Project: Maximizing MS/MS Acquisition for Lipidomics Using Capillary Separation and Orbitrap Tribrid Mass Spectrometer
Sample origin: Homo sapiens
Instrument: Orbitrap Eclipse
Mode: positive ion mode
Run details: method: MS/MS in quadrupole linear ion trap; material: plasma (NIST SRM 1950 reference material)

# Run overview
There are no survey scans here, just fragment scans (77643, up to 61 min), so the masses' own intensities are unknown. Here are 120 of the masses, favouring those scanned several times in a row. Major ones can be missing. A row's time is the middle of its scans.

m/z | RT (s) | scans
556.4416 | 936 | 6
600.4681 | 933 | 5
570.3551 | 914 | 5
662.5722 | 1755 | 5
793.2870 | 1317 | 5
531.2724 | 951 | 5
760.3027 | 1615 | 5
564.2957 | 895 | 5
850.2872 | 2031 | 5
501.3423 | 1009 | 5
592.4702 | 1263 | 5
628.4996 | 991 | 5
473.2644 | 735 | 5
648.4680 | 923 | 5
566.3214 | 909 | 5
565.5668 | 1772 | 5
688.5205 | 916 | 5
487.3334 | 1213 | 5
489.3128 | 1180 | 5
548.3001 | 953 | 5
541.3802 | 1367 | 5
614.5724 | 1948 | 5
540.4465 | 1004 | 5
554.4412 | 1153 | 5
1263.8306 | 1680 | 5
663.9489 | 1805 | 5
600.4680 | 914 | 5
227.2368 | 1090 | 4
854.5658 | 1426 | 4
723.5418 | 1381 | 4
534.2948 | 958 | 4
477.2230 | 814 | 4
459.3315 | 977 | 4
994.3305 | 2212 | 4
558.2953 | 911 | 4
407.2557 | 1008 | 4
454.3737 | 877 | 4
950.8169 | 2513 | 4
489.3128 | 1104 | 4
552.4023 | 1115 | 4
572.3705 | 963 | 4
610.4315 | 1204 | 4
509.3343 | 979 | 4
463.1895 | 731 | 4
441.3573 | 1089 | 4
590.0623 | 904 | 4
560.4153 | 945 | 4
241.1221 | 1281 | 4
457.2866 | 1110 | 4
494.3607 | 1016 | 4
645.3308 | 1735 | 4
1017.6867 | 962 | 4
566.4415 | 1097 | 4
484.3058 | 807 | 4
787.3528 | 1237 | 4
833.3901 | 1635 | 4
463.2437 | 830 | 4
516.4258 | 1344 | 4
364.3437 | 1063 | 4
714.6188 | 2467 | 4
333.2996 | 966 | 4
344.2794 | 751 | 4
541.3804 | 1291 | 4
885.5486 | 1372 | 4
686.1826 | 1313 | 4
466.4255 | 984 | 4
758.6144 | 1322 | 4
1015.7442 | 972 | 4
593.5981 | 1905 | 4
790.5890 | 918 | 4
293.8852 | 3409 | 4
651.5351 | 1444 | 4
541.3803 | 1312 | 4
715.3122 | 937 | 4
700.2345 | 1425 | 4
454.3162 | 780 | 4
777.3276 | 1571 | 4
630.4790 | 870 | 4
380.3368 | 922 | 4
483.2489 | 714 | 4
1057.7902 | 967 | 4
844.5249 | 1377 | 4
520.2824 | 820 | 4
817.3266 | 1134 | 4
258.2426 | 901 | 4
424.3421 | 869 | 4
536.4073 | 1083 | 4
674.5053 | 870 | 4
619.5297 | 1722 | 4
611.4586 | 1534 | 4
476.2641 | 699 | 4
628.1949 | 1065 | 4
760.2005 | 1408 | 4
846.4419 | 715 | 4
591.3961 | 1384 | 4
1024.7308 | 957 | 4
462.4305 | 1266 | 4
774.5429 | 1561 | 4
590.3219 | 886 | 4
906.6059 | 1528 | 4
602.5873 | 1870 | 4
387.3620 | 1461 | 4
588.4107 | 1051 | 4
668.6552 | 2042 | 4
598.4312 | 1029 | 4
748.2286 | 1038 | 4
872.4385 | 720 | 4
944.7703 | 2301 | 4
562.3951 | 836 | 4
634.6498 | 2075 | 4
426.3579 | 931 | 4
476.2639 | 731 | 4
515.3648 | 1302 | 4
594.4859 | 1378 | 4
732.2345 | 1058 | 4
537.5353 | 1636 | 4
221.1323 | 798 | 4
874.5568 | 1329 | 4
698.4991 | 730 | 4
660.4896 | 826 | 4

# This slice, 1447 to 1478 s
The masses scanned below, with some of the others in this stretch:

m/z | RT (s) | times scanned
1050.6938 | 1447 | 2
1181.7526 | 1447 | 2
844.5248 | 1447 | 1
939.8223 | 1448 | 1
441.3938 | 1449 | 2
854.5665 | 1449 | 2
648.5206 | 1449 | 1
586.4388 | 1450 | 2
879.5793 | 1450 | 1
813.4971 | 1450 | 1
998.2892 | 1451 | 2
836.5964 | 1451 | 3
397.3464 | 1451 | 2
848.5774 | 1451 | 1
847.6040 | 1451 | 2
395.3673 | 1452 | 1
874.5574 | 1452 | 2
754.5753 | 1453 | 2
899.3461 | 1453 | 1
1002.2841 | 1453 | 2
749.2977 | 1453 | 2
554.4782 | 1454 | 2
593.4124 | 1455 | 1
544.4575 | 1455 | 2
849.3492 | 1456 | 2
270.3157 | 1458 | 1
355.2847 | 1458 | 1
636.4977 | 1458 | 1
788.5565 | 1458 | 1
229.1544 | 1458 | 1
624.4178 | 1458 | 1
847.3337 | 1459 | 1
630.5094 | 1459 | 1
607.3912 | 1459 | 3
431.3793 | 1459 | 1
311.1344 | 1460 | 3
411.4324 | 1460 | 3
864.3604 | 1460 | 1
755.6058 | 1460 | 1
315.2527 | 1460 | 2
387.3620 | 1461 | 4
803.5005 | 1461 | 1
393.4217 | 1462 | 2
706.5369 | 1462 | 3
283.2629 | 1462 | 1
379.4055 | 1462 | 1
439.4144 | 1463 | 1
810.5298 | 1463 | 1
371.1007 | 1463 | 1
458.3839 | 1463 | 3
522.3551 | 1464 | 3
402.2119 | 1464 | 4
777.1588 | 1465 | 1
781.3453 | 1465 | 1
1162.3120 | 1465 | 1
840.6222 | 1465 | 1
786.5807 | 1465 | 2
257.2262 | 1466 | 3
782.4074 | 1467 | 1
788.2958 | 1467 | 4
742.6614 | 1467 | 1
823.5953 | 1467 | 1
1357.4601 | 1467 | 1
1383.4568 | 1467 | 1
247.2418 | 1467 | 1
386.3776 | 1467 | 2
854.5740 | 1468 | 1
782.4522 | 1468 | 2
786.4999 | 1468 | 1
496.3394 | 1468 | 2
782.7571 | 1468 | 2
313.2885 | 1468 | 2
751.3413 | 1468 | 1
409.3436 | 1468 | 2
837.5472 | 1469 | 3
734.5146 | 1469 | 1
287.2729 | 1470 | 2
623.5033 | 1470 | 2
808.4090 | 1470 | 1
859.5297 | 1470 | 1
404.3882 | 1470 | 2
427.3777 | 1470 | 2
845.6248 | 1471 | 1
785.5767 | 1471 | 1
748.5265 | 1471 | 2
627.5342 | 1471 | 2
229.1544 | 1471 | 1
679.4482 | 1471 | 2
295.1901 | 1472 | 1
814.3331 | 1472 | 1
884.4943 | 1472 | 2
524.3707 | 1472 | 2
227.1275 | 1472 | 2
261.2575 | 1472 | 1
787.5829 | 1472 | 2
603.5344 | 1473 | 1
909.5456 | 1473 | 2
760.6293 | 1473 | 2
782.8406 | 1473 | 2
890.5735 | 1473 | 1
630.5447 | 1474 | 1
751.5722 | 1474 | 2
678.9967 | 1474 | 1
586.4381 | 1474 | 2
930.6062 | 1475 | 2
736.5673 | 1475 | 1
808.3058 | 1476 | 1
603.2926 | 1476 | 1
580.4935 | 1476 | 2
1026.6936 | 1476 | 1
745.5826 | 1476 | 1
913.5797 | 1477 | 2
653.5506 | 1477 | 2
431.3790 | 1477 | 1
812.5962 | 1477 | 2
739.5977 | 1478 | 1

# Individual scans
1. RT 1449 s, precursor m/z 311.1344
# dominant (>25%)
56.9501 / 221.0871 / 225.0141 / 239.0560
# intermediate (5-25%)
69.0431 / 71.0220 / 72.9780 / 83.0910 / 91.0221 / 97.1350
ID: Reads as siloxane background ion. A better scan would help confirm this.

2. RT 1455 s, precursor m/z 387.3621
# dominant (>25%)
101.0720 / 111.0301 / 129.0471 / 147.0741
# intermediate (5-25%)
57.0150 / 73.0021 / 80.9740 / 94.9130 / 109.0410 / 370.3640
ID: The ion is C27H47O+. A better scan would help confirm this. Much of the strong signal is not assigned to this ion.

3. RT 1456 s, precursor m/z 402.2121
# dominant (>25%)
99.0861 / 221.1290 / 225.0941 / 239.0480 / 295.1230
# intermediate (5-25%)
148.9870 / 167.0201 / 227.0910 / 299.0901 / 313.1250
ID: Reads as siloxane background ion. A better scan would help confirm this.

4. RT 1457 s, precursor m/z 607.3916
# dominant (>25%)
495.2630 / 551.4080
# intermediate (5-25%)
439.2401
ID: Ion C38H56O4P+, likely [M+H]+ of C38H55O4P; structure open. A better scan would help confirm this.
Ranked candidates for C38H55O4P [M+H]+: CC(C)(C)c1ccc(OP(=O)(Oc2ccc(C(C)(C)C)cc2C(C)(C)C)Oc2ccc(C(C)(C)C)cc2C(C)(C)C)cc1 (in silico) (0.13); (2-tert-butylphenyl) bis(2,4-ditert-butylphenyl) phosphate, CC(C)(C)c1ccc(OP(=O)(Oc2ccccc2C(C)(C)C)Oc2ccc(C(C)(C)C)cc2C(C)(C)C)c(C(C)(C)C)c1 (0.03); not listed (0.84)

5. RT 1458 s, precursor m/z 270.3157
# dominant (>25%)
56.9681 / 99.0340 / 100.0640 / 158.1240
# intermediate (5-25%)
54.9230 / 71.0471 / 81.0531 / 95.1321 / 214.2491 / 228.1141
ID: Best ion formula, uncertain: C18H40N+. Much of the strong signal is not assigned to this ion.

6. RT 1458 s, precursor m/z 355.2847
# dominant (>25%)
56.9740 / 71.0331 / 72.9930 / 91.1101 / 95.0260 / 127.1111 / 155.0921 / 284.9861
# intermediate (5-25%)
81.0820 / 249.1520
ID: No confident formula. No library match.

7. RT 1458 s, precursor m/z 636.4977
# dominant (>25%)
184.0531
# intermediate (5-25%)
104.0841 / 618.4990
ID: Best ion formula, uncertain: C34H71NO7P+. A better scan would help confirm this.

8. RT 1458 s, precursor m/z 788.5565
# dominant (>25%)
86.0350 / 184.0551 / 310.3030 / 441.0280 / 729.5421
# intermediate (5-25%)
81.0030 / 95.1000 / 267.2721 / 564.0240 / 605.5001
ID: Best ion formula, uncertain: C44H80NNaO7P+. A better scan would help confirm this.

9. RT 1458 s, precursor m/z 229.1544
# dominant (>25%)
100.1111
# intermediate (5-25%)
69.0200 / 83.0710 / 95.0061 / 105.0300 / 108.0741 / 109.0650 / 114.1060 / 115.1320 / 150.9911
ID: Mass differences fit C5H7NO3 to 100.1111. Peaks explained: 109.0650 C7H9O+, 105.0300 C2H5N2O3+, 100.1111 C6H14N+. Best ion formula, uncertain: C11H21N2O3+.

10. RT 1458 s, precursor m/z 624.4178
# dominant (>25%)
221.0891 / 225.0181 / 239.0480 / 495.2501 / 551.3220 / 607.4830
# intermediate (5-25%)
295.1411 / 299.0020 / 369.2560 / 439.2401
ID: Best ion formula, uncertain: C38H59NO4P+. This ion alone may not settle the call.

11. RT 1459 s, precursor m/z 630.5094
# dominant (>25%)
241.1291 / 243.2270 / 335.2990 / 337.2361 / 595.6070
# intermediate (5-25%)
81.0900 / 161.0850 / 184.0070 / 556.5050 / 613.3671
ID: Best ion formula, uncertain: C39H68NO5+.

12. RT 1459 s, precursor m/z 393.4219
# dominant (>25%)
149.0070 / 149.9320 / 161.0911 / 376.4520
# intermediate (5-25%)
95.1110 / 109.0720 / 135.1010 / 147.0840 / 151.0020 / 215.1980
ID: No confident formula. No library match.

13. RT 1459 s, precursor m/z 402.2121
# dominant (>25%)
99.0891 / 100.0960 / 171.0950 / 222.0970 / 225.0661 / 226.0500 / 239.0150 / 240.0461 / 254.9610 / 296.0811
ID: Reads as siloxane background ion. A better scan would help confirm this.

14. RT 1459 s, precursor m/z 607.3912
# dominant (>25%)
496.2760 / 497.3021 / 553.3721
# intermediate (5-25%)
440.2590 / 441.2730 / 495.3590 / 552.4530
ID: Best ion formula, uncertain: C38H56O4P+. A better scan would help confirm this. Much of the strong signal is not assigned to this ion.

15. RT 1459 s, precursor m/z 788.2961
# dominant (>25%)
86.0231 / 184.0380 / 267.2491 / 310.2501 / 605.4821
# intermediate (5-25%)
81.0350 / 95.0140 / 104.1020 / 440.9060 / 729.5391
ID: No confident formula. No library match.

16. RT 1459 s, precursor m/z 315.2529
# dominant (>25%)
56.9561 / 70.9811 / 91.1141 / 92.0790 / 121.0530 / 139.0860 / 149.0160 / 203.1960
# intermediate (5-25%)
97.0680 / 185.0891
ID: The ion is C18H35O4+. A better scan would help confirm this. Much of the strong signal is not assigned to this ion.

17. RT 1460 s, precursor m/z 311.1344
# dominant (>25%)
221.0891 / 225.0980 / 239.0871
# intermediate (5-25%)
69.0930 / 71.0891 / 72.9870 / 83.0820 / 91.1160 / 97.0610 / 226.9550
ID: Reads as siloxane background ion. A better scan would help confirm this.

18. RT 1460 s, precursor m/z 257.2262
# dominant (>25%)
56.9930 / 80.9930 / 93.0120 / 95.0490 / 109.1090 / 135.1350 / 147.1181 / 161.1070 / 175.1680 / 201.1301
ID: The ion is C19H29+. A better scan would help confirm this. Much of the strong signal is not assigned to this ion.

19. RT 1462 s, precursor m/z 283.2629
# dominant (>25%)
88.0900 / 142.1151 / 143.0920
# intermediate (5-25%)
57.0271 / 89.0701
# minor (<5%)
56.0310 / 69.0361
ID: Best ion formula, uncertain: C18H35O2+. Much of the strong signal is not assigned to this ion.

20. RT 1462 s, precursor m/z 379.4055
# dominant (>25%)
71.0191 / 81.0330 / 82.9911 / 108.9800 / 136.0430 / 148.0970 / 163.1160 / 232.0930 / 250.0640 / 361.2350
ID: No confident formula. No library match.

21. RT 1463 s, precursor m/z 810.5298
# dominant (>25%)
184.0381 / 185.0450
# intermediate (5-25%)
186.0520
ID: Best ion formula, uncertain: C44H77NO10P+. Class: Glycerophospholipids. A better scan would help confirm this.
Ranked candidates: CCCCCCCCCCCCCCCC(=O)OCC(COP(=O)([O-])OCC[N+](C)(C)C)OC(=O)CCCC=CCC1C=CC(=O)C1=CC1OC1CCCCC as [M+H]+ (0.08); CCCCCC(=O)C=CC=CCCCCCCCC(=O)OCC(COP(=O)(O)OCC[N+](C)(C)C)OC(=O)CCCCCCCCc1oc(CCC)c(C)c1C as [M+H]+ (0.07); CCC=CCC(O)C=CC=CCCCCCCCC(=O)OC(COC(=O)CCCCCCCCc1oc(CCC)c(C)c1C)COP(=O)(O)OCC[N+](C)(C)C as [M+H]+ (0.06); CCC=CCC=CC=CC(O)CCCCCCCC(=O)OC(COC(=O)CCCCCCCCc1oc(CCC)c(C)c1C)COP(=O)(O)OCC[N+](C)(C)C as [M+H]+ (0.06); CCCCCC=CC=CC(=O)CCCCCCCC(=O)OCC(COP(=O)(O)OCC[N+](C)(C)C)OC(=O)CCCCCCCCc1oc(CCC)c(C)c1C as [M+H]+ (0.05); not listed (0.68)

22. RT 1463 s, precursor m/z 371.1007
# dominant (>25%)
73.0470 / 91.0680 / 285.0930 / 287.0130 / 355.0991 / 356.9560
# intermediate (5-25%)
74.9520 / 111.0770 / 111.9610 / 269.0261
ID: No confident formula. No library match.

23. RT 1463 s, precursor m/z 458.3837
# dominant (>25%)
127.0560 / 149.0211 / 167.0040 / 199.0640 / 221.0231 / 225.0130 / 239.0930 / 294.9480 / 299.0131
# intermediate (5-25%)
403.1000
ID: No confident formula. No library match.

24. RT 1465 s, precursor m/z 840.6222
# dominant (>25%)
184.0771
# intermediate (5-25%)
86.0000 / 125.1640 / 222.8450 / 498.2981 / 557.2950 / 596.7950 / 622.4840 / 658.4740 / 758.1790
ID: Best ion formula, uncertain: C46H87N3O8P+. This ion alone may not settle the call.

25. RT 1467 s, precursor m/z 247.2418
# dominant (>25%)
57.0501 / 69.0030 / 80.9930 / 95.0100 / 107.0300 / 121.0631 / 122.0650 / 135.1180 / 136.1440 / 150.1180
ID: No confident formula. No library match.

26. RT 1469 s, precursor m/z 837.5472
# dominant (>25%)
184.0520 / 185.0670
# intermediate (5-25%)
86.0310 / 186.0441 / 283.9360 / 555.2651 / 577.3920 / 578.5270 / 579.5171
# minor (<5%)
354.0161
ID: Best ion formula, uncertain: C43H82O13P+. Class: Glycerophospholipids. A better scan would help confirm this.

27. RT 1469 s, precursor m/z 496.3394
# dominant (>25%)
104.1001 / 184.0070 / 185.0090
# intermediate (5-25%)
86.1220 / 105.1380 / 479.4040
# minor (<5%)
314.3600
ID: Best ion formula, uncertain: C24H51NO7P+. A better scan would help confirm this.

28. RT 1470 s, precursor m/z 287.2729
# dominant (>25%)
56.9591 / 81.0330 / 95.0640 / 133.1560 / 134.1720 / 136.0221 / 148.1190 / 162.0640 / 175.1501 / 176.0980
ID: The ion is C21H35+. A better scan would help confirm this. Much of the strong signal is not assigned to this ion.

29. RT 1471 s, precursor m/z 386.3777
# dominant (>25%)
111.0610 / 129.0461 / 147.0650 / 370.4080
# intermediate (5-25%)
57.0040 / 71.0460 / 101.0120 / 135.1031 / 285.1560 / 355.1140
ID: The ion is C27H48N+. A better scan would help confirm this. Much of the strong signal is not assigned to this ion.

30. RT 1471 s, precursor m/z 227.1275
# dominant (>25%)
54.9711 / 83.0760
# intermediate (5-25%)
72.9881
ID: The ion is C12H19O4+. A better scan would help confirm this. Much of the strong signal is not assigned to this ion.

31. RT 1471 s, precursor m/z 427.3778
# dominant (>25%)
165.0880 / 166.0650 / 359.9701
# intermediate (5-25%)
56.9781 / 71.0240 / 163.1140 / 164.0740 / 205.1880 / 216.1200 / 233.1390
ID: The ion is C26H51O4+. A better scan would help confirm this. Much of the strong signal is not assigned to this ion.

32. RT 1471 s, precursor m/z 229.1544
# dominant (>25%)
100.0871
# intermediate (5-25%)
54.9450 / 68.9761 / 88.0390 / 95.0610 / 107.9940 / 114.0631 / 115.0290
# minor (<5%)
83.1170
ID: No confident formula. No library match.

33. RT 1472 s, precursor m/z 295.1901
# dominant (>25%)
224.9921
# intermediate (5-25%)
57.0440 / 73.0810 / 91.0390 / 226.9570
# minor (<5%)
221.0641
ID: No confident formula. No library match.

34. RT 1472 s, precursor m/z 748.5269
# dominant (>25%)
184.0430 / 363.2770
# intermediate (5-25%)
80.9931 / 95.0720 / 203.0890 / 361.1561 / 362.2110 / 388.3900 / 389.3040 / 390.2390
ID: The ion is C43H75NO7P+. A better scan would help confirm this.

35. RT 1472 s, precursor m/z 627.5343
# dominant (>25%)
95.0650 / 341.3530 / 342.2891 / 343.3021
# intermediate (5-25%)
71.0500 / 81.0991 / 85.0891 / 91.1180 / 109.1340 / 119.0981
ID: The ion is C41H71O4+. A better scan would help confirm this. Much of the strong signal is not assigned to this ion.

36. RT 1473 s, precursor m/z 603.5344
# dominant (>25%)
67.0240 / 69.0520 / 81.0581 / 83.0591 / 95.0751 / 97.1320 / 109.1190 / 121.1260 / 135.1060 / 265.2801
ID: The ion is C39H71O4+. A better scan would help confirm this. Much of the strong signal is not assigned to this ion.

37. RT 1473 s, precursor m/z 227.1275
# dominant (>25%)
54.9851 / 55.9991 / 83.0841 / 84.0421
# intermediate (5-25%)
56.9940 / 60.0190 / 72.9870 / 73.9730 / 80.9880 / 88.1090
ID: The ion is C12H19O4+. A better scan would help confirm this. Much of the strong signal is not assigned to this ion.

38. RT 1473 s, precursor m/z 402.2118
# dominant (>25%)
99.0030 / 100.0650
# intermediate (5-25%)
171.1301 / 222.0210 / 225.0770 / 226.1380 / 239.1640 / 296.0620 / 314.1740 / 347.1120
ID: Reads as siloxane background ion. A better scan would help confirm this.

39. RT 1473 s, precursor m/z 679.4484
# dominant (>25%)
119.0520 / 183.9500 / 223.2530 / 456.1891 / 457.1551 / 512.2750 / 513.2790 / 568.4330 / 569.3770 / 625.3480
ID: Best ion formula, uncertain: C42H64O5P+. A better scan would help confirm this. Much of the strong signal is not assigned to this ion.

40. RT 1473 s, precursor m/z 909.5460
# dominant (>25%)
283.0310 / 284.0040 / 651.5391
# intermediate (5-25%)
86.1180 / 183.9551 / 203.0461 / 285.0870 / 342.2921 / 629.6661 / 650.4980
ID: Best ion formula, uncertain: C47H83NaO13P+. A better scan would help confirm this.

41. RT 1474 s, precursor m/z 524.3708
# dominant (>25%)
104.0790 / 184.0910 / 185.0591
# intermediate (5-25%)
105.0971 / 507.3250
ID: Best ion formula, uncertain: C26H55NO7P+. A better scan would help confirm this. Much of the strong signal is not assigned to this ion.

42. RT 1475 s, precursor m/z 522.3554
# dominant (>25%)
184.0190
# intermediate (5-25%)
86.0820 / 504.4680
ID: The ion is C26H53NO7P+. A better scan would help confirm this. Much of the strong signal is not assigned to this ion.

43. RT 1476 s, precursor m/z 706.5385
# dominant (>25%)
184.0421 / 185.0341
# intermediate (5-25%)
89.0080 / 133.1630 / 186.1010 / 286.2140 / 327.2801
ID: Best ion formula, uncertain: C38H77NO8P+. A better scan would help confirm this.

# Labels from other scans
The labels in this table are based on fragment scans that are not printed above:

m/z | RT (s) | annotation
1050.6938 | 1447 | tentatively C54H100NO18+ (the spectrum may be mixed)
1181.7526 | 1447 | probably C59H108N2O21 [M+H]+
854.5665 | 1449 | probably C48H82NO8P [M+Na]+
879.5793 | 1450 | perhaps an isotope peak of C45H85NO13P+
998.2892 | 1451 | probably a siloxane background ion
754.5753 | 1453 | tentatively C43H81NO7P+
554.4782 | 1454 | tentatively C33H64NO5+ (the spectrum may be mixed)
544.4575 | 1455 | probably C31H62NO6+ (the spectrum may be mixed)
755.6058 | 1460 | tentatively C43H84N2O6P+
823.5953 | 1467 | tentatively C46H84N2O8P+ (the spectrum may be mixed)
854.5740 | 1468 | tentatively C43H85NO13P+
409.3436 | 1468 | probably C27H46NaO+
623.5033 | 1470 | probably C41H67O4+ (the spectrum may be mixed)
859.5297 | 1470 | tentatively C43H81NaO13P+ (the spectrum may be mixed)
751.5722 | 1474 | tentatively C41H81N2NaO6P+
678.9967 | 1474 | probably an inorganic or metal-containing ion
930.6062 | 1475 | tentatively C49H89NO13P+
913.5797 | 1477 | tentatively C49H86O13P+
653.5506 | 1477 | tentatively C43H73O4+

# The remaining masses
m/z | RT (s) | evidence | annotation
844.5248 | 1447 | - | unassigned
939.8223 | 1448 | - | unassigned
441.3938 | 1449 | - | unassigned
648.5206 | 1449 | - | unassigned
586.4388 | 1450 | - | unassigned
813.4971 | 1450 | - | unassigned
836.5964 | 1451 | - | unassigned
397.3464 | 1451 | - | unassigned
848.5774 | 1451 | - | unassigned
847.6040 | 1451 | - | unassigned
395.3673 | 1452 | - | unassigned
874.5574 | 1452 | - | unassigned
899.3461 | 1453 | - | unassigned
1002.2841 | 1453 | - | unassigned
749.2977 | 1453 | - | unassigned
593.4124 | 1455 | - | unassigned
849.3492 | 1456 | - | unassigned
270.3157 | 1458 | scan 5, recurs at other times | tentatively C18H40N+ (the spectrum may be mixed) (perhaps background, or a peak's tail)
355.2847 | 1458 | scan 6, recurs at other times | unassigned (perhaps background, or a peak's tail)
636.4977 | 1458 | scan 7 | tentatively C34H71NO7P+
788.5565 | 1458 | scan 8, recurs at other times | tentatively C44H80NNaO7P+ (perhaps background, or a peak's tail)
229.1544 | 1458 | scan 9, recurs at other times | tentatively C11H21N2O3+ (perhaps background, or a peak's tail)
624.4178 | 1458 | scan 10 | tentatively C38H59NO4P+
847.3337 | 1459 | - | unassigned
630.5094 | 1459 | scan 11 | tentatively C39H68NO5+
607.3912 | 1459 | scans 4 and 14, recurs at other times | probably C38H55O4P [M+H]+ (perhaps background, or a peak's tail)
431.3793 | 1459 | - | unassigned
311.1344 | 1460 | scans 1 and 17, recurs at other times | probably a siloxane background ion (perhaps background, or a peak's tail)
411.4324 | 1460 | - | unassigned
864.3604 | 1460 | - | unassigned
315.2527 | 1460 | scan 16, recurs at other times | probably C18H35O4+ (the spectrum may be mixed) (perhaps background, or a peak's tail)
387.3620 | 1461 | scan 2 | probably C27H47O+ (the spectrum may be mixed)
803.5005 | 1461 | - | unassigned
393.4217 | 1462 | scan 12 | unassigned
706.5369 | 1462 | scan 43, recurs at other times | tentatively C38H77NO8P+ (perhaps background, or a peak's tail)
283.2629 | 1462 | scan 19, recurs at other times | tentatively C18H35O2+ (the spectrum may be mixed) (perhaps background, or a peak's tail)
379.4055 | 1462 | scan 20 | unassigned
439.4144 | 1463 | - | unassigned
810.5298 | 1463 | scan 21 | tentatively C44H77NO10P+
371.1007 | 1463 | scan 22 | unassigned
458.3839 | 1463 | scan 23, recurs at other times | unassigned (perhaps background, or a peak's tail)
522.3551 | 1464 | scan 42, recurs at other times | probably C26H53NO7P+ (the spectrum may be mixed) (perhaps background, or a peak's tail)
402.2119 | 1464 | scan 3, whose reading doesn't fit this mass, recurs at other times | unassigned (perhaps background, or a peak's tail)
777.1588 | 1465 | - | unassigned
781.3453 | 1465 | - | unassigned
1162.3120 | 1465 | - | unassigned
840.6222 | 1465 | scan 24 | tentatively C46H87N3O8P+
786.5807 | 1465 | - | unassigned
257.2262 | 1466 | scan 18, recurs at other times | probably C19H29+ (the spectrum may be mixed) (perhaps background, or a peak's tail)
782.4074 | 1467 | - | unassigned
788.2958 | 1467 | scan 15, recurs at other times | unassigned (perhaps background, or a peak's tail)
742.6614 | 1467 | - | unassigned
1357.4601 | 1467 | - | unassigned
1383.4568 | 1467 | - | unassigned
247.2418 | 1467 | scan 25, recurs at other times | unassigned (perhaps background, or a peak's tail)
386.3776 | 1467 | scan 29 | probably C27H48N+ (the spectrum may be mixed)
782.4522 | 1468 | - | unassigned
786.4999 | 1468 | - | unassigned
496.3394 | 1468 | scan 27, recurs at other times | tentatively C24H51NO7P+ (perhaps background, or a peak's tail)
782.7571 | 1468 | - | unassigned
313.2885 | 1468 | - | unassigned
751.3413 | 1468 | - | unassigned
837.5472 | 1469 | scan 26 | tentatively C43H82O13P+
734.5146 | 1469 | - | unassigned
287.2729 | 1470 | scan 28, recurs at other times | probably C21H35+ (the spectrum may be mixed) (perhaps background, or a peak's tail)
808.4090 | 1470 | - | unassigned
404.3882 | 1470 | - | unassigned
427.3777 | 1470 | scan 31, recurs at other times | probably C26H51O4+ (the spectrum may be mixed) (perhaps background, or a peak's tail)
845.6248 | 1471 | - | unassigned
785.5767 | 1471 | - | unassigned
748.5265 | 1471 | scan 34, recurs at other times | probably C43H75NO7P+ (perhaps background, or a peak's tail)
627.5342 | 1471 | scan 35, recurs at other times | probably C41H71O4+ (the spectrum may be mixed) (perhaps background, or a peak's tail)
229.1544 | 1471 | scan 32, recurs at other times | unassigned (perhaps background, or a peak's tail)
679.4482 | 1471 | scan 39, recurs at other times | tentatively C42H64O5P+ (the spectrum may be mixed) (perhaps background, or a peak's tail)
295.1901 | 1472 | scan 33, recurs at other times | unassigned (perhaps background, or a peak's tail)
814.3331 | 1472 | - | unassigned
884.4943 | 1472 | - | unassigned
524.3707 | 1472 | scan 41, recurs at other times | tentatively C26H55NO7P+ (the spectrum may be mixed) (perhaps background, or a peak's tail)
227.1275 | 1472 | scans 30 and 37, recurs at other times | probably C12H19O4+ (the spectrum may be mixed) (perhaps background, or a peak's tail)
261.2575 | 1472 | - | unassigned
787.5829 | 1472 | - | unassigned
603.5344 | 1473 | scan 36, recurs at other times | probably C39H71O4+ (the spectrum may be mixed) (perhaps background, or a peak's tail)
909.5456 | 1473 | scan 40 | tentatively C47H83NaO13P+
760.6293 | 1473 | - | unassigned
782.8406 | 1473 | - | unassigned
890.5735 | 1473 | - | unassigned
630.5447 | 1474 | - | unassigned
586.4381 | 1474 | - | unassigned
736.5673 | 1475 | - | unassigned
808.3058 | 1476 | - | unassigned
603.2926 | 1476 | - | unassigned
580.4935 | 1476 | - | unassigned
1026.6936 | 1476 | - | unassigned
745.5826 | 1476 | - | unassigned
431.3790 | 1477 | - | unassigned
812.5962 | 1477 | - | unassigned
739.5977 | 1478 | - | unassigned